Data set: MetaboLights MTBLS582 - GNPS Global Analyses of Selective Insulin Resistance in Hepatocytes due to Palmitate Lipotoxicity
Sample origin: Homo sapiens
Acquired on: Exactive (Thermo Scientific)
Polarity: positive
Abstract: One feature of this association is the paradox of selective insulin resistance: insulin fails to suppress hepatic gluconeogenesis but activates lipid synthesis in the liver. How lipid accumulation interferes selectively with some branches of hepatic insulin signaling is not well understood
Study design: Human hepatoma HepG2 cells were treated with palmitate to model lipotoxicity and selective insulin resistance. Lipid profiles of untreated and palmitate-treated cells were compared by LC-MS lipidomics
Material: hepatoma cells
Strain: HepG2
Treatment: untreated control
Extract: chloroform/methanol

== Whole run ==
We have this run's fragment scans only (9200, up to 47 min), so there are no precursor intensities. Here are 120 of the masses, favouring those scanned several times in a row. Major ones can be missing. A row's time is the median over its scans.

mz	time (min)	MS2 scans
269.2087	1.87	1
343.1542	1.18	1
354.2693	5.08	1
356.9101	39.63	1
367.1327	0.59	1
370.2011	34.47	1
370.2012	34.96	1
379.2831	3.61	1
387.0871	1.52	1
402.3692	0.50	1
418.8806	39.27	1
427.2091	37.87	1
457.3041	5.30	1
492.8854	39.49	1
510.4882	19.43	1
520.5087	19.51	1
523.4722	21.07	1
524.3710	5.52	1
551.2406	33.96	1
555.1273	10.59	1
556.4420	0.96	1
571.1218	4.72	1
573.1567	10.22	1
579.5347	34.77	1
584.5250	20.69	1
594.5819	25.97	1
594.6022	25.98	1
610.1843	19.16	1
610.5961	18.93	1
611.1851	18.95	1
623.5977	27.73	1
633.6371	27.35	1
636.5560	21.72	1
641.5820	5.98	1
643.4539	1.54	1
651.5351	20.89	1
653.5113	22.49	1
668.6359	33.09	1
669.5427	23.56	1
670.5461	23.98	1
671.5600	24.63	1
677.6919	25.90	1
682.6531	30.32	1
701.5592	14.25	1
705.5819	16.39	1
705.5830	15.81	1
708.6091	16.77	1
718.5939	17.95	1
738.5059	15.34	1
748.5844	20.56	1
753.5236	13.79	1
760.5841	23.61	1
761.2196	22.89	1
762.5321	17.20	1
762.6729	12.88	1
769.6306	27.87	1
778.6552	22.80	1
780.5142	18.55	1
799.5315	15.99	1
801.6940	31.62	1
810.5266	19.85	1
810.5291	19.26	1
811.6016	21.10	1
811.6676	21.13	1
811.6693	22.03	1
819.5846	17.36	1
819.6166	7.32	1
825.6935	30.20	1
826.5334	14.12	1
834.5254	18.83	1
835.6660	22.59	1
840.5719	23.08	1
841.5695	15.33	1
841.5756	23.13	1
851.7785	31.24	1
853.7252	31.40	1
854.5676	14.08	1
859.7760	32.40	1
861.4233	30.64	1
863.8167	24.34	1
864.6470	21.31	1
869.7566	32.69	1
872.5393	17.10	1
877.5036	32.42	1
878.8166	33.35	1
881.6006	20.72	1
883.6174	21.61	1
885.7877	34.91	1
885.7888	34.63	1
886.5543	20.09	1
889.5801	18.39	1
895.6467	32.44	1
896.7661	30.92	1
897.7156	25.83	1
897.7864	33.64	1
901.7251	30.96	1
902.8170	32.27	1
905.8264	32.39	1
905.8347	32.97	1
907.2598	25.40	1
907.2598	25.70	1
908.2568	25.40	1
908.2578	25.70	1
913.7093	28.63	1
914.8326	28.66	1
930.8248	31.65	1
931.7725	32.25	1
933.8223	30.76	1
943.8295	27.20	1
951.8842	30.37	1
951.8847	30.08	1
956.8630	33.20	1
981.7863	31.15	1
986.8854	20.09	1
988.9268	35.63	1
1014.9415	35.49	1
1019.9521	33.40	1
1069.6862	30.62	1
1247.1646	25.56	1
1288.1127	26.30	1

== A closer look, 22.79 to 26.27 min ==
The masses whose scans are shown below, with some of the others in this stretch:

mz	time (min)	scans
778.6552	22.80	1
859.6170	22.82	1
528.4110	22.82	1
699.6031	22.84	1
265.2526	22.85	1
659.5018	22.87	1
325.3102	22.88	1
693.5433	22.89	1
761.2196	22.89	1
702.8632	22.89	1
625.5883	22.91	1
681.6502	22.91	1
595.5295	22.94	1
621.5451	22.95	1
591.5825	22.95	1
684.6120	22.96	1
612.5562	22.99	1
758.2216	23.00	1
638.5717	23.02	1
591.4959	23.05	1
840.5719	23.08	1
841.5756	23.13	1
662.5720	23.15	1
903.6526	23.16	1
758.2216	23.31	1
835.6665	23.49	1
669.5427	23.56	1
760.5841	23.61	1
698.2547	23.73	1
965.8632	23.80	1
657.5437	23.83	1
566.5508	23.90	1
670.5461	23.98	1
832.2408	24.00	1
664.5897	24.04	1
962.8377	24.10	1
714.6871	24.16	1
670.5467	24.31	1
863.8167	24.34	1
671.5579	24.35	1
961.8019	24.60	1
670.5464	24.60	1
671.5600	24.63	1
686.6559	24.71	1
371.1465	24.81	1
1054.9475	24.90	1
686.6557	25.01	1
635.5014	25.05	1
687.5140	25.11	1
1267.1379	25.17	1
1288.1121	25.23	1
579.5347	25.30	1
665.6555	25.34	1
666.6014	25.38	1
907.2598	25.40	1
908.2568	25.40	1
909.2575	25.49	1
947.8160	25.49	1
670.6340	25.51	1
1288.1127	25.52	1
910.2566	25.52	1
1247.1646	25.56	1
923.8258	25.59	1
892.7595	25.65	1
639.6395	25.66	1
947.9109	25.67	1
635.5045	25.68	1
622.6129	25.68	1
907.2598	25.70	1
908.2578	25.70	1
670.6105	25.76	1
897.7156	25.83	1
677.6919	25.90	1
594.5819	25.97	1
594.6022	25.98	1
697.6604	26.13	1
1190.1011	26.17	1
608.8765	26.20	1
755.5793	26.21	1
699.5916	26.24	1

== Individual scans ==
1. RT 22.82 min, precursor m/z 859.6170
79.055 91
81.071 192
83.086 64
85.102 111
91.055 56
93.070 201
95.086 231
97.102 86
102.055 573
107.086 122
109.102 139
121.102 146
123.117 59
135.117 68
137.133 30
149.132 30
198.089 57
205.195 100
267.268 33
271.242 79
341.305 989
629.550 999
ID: A weak lead: PS 40:3, C46H84NO10P, [M+NH4]+.
Peak formulas, by exact mass:
79.055 C6H7+
81.071 C6H9+
83.086 C6H11+
85.102 C6H13+
91.055 C7H7+
93.070 C7H9+
95.086 C7H11+
97.102 C7H13+
102.055 C4H8NO2+
107.086 C8H11+
109.102 C8H13+
121.102 C9H13+
123.117 C9H15+
135.117 C10H15+
205.195 C15H25+
271.242 C20H31+
629.550 C36H73N2O6+

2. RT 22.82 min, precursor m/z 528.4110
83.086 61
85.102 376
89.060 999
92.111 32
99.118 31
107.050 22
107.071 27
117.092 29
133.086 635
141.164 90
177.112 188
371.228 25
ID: Tentatively CCCCCCCCCCOCCOCCOCCOCCOCCOCCOCCOCCO or a related isomer (C26H54O9, [M+NH4]+).
Peak formulas, by exact mass:
83.086 C6H11+
85.102 C6H13+
89.060 C4H9O2+
133.086 C6H13O3+
141.164 C10H21+
177.112 C8H17O4+
Possible structures for C26H54O9 [M+NH4]+ (probability):
CCCCCCCCCCOCCOCCOCCOCCOCCOCCOCCOCCO: 0.47
CC(C)CCCCCCCOCCOCCOCCOCCOCCOCCOCCOCCO: 0.08
CCCCCC(CCC)COCCOCCOCCOCCOCCOCCOCCOCCO: 0.04
none of these: 0.41

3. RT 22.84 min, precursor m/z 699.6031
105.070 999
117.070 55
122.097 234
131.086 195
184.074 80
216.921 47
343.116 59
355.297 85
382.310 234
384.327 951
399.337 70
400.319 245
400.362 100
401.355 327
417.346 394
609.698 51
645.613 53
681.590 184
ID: Tentative composition C44H79N2O4+.
Peak formulas, by exact mass:
105.070 C8H9+
117.070 C9H9+
122.097 C8H12N+
131.086 C10H11+
355.297 C20H39N2O3+
384.327 C26H42NO+
401.355 C26H45N2O+
Possible structures for C44H78N2O4 [M+H]+ (probability):
CCCCCCC(O)CC=CCCCCCCCC(=O)NCc1cccc(CNC(=O)CCCCCCCCCCC(O)CCCCCC)c1 (in silico): 0.15
none of these: 0.85

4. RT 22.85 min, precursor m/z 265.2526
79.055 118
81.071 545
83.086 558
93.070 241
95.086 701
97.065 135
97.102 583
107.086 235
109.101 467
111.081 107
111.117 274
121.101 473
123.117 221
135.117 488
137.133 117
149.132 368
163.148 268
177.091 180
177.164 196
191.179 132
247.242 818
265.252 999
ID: Composition C18H33O+; not identified further.
Peak formulas, by exact mass:
79.055 C6H7+
81.071 C6H9+
83.086 C6H11+
93.070 C7H9+
95.086 C7H11+
97.065 C6H9O+
97.102 C7H13+
107.086 C8H11+
109.101 C8H13+
111.081 C7H11O+
111.117 C8H15+
121.101 C9H13+
123.117 C9H15+
135.117 C10H15+
137.133 C10H17+
149.132 C11H17+
163.148 C12H19+
177.164 C13H21+ (loss of C5H12O)
191.179 C14H23+ (loss of C4H10O)
265.252 precursor

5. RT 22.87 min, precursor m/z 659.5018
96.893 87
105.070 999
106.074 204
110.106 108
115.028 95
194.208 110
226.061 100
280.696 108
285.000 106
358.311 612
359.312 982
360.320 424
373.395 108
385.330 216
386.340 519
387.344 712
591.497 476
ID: Tentative composition C39H72KO5+. This ion alone may not settle the call.

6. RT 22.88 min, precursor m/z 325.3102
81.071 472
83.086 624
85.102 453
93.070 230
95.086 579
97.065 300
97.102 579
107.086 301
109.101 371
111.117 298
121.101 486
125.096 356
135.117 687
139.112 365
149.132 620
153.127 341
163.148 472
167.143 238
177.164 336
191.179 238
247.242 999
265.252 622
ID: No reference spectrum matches. Formula: undetermined. By mass alone: 125.096 C8H13O+, 121.101 C9H13+, 111.117 C8H15+, 109.101 C8H13+, 107.086 C8H11+, 97.102 C7H13+, 97.065 C6H9O+, 95.086 C7H11+, 93.070 C7H9+, 85.102 C6H13+, 83.086 C6H11+, 81.071 C6H9+.

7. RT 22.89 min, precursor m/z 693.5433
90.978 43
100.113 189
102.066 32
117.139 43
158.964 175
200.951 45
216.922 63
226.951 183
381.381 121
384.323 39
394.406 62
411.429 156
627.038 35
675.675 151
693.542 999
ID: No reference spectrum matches. Formula: undetermined. By mass alone: 117.139 C6H17N2+, 100.113 C6H14N+.

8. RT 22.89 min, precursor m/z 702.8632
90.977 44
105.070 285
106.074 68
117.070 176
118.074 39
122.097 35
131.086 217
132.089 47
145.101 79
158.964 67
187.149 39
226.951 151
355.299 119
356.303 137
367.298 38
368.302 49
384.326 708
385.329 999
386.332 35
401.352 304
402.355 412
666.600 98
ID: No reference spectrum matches. Formula: undetermined. By mass alone: 131.086 C10H11+, 117.070 C9H9+, 105.070 C8H9+.

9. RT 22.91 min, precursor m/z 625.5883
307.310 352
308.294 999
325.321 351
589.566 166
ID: Tentative composition C38H77N2O4+. This ion alone may not settle the call.

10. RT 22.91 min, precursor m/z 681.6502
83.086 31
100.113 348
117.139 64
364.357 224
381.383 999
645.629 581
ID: Composition C42H85N2O4+; not identified further.

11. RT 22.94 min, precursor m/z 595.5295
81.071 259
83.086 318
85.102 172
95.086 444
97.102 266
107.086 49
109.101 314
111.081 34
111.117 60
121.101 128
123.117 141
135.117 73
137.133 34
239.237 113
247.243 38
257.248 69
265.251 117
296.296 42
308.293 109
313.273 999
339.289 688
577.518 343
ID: Composition C37H71O5+; not identified further.

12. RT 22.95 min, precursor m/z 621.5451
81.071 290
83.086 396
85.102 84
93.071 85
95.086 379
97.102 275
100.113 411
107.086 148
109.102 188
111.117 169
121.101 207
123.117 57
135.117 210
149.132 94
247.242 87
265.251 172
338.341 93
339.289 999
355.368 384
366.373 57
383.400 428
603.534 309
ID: Composition C39H73O5+; not identified further.

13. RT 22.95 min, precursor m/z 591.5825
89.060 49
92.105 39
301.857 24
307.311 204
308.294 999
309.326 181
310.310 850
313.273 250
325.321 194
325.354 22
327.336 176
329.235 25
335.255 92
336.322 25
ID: Tentative composition C38H75N2O2+. This ion alone may not settle the call.

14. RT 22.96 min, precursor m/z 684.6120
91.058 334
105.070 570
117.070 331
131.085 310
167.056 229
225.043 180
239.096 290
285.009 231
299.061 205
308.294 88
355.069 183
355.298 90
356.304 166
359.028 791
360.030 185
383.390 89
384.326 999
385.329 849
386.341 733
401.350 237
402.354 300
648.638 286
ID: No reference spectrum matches. Formula: undetermined. Mass differences fit HCl to 648.638. By mass alone: 117.070 C9H9+, 105.070 C8H9+.

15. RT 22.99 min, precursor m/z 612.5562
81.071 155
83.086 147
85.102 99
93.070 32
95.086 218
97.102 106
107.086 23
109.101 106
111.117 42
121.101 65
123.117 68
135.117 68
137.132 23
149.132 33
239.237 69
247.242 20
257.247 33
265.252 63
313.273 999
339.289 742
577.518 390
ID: [M+NH4]+ of DG 16:0_18:1, C37H70O5 (rule-based lipid annotation).
Peak formulas, by exact mass:
81.071 C6H9+
83.086 C6H11+
85.102 C6H13+
95.086 C7H11+
97.102 C7H13+
109.101 C8H13+
111.117 C8H15+
121.101 C9H13+
123.117 C9H15+
135.117 C10H15+

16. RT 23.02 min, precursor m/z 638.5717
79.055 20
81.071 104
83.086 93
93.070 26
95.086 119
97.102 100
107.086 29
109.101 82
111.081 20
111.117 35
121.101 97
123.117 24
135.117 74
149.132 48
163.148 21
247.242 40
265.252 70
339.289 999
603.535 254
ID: diacylglycerol; DG 18:1_18:1; C39H72O5; [M+NH4]+.
Peak formulas, by exact mass:
81.071 C6H9+
83.086 C6H11+
95.086 C7H11+
97.102 C7H13+
109.101 C8H13+
121.101 C9H13+
135.117 C10H15+
149.132 C11H17+

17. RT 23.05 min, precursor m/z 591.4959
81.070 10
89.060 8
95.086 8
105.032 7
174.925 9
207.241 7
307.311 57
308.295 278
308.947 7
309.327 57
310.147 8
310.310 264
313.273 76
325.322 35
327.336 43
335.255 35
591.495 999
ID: Tentative composition C35H68NaO5+.

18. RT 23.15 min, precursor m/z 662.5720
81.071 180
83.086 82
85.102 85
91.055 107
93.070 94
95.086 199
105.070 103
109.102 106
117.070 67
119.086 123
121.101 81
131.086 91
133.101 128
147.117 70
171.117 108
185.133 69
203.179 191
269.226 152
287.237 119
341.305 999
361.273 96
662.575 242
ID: Composition C41H76NO5+; not identified further.

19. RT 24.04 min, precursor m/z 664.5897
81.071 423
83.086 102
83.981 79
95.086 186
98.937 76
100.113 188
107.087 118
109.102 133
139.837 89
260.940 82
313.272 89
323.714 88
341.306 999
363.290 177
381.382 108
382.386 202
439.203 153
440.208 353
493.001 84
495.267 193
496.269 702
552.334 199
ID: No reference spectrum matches. Formula: undetermined. By mass alone: 109.102 C8H13+, 100.113 C6H14N+, 95.086 C7H11+, 83.086 C6H11+, 81.071 C6H9+.

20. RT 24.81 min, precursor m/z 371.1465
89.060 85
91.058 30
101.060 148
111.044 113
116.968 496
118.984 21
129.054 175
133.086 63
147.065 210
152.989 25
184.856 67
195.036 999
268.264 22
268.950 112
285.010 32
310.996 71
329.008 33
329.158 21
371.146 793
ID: Reads as metal adduct ion.

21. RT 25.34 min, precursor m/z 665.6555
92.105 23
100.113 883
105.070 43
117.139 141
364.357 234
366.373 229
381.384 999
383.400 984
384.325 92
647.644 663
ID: Likely formula C42H84N2O3 ([M+H]+, ion C42H85N2O3+).

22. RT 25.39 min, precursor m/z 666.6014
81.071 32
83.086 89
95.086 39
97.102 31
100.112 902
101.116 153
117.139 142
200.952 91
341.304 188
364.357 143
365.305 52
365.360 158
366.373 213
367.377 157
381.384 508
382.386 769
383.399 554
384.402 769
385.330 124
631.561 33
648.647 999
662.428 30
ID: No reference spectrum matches. Formula: undetermined. By mass alone: 117.139 C6H17N2+, 100.112 C6H14N+, 83.086 C6H11+.

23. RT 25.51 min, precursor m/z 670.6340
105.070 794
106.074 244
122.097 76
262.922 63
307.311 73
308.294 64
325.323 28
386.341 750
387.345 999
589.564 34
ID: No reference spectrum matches. Formula: undetermined. By mass alone: 122.097 C8H12N+, 105.070 C8H9+.

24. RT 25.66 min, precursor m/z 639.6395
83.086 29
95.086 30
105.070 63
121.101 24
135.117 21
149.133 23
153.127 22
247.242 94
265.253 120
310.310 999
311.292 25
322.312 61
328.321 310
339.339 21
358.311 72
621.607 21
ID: Tentative composition C40H83N2O3+.

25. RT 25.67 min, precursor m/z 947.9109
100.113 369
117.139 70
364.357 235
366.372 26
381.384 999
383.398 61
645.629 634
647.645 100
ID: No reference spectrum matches. Formula: undetermined. By mass alone: 117.139 C6H17N2+, 100.113 C6H14N+.

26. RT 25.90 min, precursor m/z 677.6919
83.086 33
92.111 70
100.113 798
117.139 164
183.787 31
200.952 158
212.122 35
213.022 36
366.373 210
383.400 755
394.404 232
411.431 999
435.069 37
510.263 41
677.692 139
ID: Likely formula C44H88N2O2 ([M+H]+, ion C44H89N2O2+). Class: Fatty Acyls.
Peak formulas, by exact mass:
100.113 C6H14N+
117.139 C6H17N2+
366.373 C24H48NO+
383.400 C24H51N2O+
677.692 precursor
Possible structures for C44H88N2O2 [M+H]+ (probability):
CCCCCCCCCCCCCCCCCCCC(=O)NCCCCCCNC(=O)CCCCCCCCCCCCCCCCC (in silico): 0.16
none of these: 0.84

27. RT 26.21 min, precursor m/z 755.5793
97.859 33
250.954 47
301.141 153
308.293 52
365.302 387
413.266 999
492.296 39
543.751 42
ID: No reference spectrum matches. Candidate ion formulas, none certain: C42H79N2O9+, score 0.16.

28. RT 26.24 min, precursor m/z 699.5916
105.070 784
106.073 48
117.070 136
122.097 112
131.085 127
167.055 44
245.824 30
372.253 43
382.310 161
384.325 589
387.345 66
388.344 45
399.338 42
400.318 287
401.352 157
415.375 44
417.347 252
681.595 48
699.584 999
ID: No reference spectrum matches. Formula: undetermined. By mass alone: 122.097 C8H12N+, 117.070 C9H9+, 105.070 C8H9+.

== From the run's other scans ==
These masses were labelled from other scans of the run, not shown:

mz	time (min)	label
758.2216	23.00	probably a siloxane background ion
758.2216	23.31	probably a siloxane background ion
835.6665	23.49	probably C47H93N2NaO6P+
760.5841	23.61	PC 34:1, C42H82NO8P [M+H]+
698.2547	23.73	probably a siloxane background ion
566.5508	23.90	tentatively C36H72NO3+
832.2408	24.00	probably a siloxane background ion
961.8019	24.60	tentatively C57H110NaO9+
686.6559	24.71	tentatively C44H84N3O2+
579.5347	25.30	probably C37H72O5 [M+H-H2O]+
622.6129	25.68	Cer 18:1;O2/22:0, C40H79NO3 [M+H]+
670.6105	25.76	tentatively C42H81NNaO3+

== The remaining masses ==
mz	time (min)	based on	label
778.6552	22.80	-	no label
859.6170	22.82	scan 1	tentatively PS 40:3, C46H84NO10P [M+NH4]+
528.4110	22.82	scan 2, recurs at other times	tentatively CCCCCCCCCCOCCOCCOCCOCCOCCOCCOCCOCCO or an isomer, C26H54O9 [M+NH4]+, usually a lab contaminant (perhaps background, or a peak's tail)
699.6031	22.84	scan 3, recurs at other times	tentatively C44H79N2O4+ (perhaps background, or a peak's tail)
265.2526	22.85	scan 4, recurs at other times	C18H33O+ (perhaps background, or a peak's tail)
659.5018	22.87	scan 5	tentatively C39H72KO5+
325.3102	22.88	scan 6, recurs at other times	no label (perhaps background, or a peak's tail)
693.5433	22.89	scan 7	no label
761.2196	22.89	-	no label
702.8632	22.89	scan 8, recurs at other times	no label (perhaps background, or a peak's tail)
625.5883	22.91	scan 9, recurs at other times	tentatively C38H77N2O4+ (perhaps background, or a peak's tail)
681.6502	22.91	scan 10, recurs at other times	probably C42H85N2O4+ (perhaps background, or a peak's tail)
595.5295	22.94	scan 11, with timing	probably [M+H]+ of the molecule that gives 612.5562 (DG 16:0_18:1)
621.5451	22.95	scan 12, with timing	probably [M+H]+ of the molecule that gives 638.5717 (DG 18:1_18:1)
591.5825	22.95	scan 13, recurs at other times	tentatively C38H75N2O2+ (perhaps background, or a peak's tail)
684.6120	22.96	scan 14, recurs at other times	no label (perhaps background, or a peak's tail)
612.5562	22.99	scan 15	DG 16:0_18:1, C37H70O5 [M+NH4]+
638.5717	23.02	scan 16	DG 18:1_18:1, C39H72O5 [M+NH4]+
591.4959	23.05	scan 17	tentatively C35H68NaO5+
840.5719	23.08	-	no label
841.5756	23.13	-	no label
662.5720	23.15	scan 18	probably C41H76NO5+
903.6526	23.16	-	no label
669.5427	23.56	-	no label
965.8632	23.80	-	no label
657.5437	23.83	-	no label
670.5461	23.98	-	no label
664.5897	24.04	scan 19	no label
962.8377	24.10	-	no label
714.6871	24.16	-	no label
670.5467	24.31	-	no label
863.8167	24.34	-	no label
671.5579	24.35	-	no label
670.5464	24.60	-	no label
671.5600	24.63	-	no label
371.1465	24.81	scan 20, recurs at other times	probably a metal adduct ion (perhaps background, or a peak's tail)
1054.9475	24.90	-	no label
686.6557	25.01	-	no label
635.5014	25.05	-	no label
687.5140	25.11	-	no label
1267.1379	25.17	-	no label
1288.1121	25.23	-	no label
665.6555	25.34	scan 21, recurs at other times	probably C42H84N2O3 [M+H]+ (perhaps background, or a peak's tail)
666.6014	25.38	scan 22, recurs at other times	no label (perhaps background, or a peak's tail)
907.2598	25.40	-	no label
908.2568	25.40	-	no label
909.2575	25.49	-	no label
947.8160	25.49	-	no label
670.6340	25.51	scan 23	no label
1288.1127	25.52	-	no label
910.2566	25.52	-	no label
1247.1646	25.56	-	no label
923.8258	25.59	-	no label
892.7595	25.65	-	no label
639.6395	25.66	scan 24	tentatively C40H83N2O3+
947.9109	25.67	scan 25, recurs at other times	no label (perhaps background, or a peak's tail)
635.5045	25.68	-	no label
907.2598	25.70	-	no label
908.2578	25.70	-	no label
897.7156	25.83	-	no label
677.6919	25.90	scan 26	probably C44H88N2O2 [M+H]+
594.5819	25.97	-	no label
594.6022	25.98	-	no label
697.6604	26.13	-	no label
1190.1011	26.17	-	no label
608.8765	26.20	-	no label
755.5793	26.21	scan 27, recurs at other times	no label (perhaps background, or a peak's tail)
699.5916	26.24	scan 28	no label

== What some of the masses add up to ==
- At 22.99 min, 2 masses probably come from one molecule, DG 16:0_18:1 (C37H70O5): 612.5562 [M+NH4]+ and 595.5295 [M+H]+.
- At 23.02 min, 2 masses probably come from one molecule, DG 18:1_18:1 (C39H72O5): 638.5717 [M+NH4]+ and 621.5451 [M+H]+.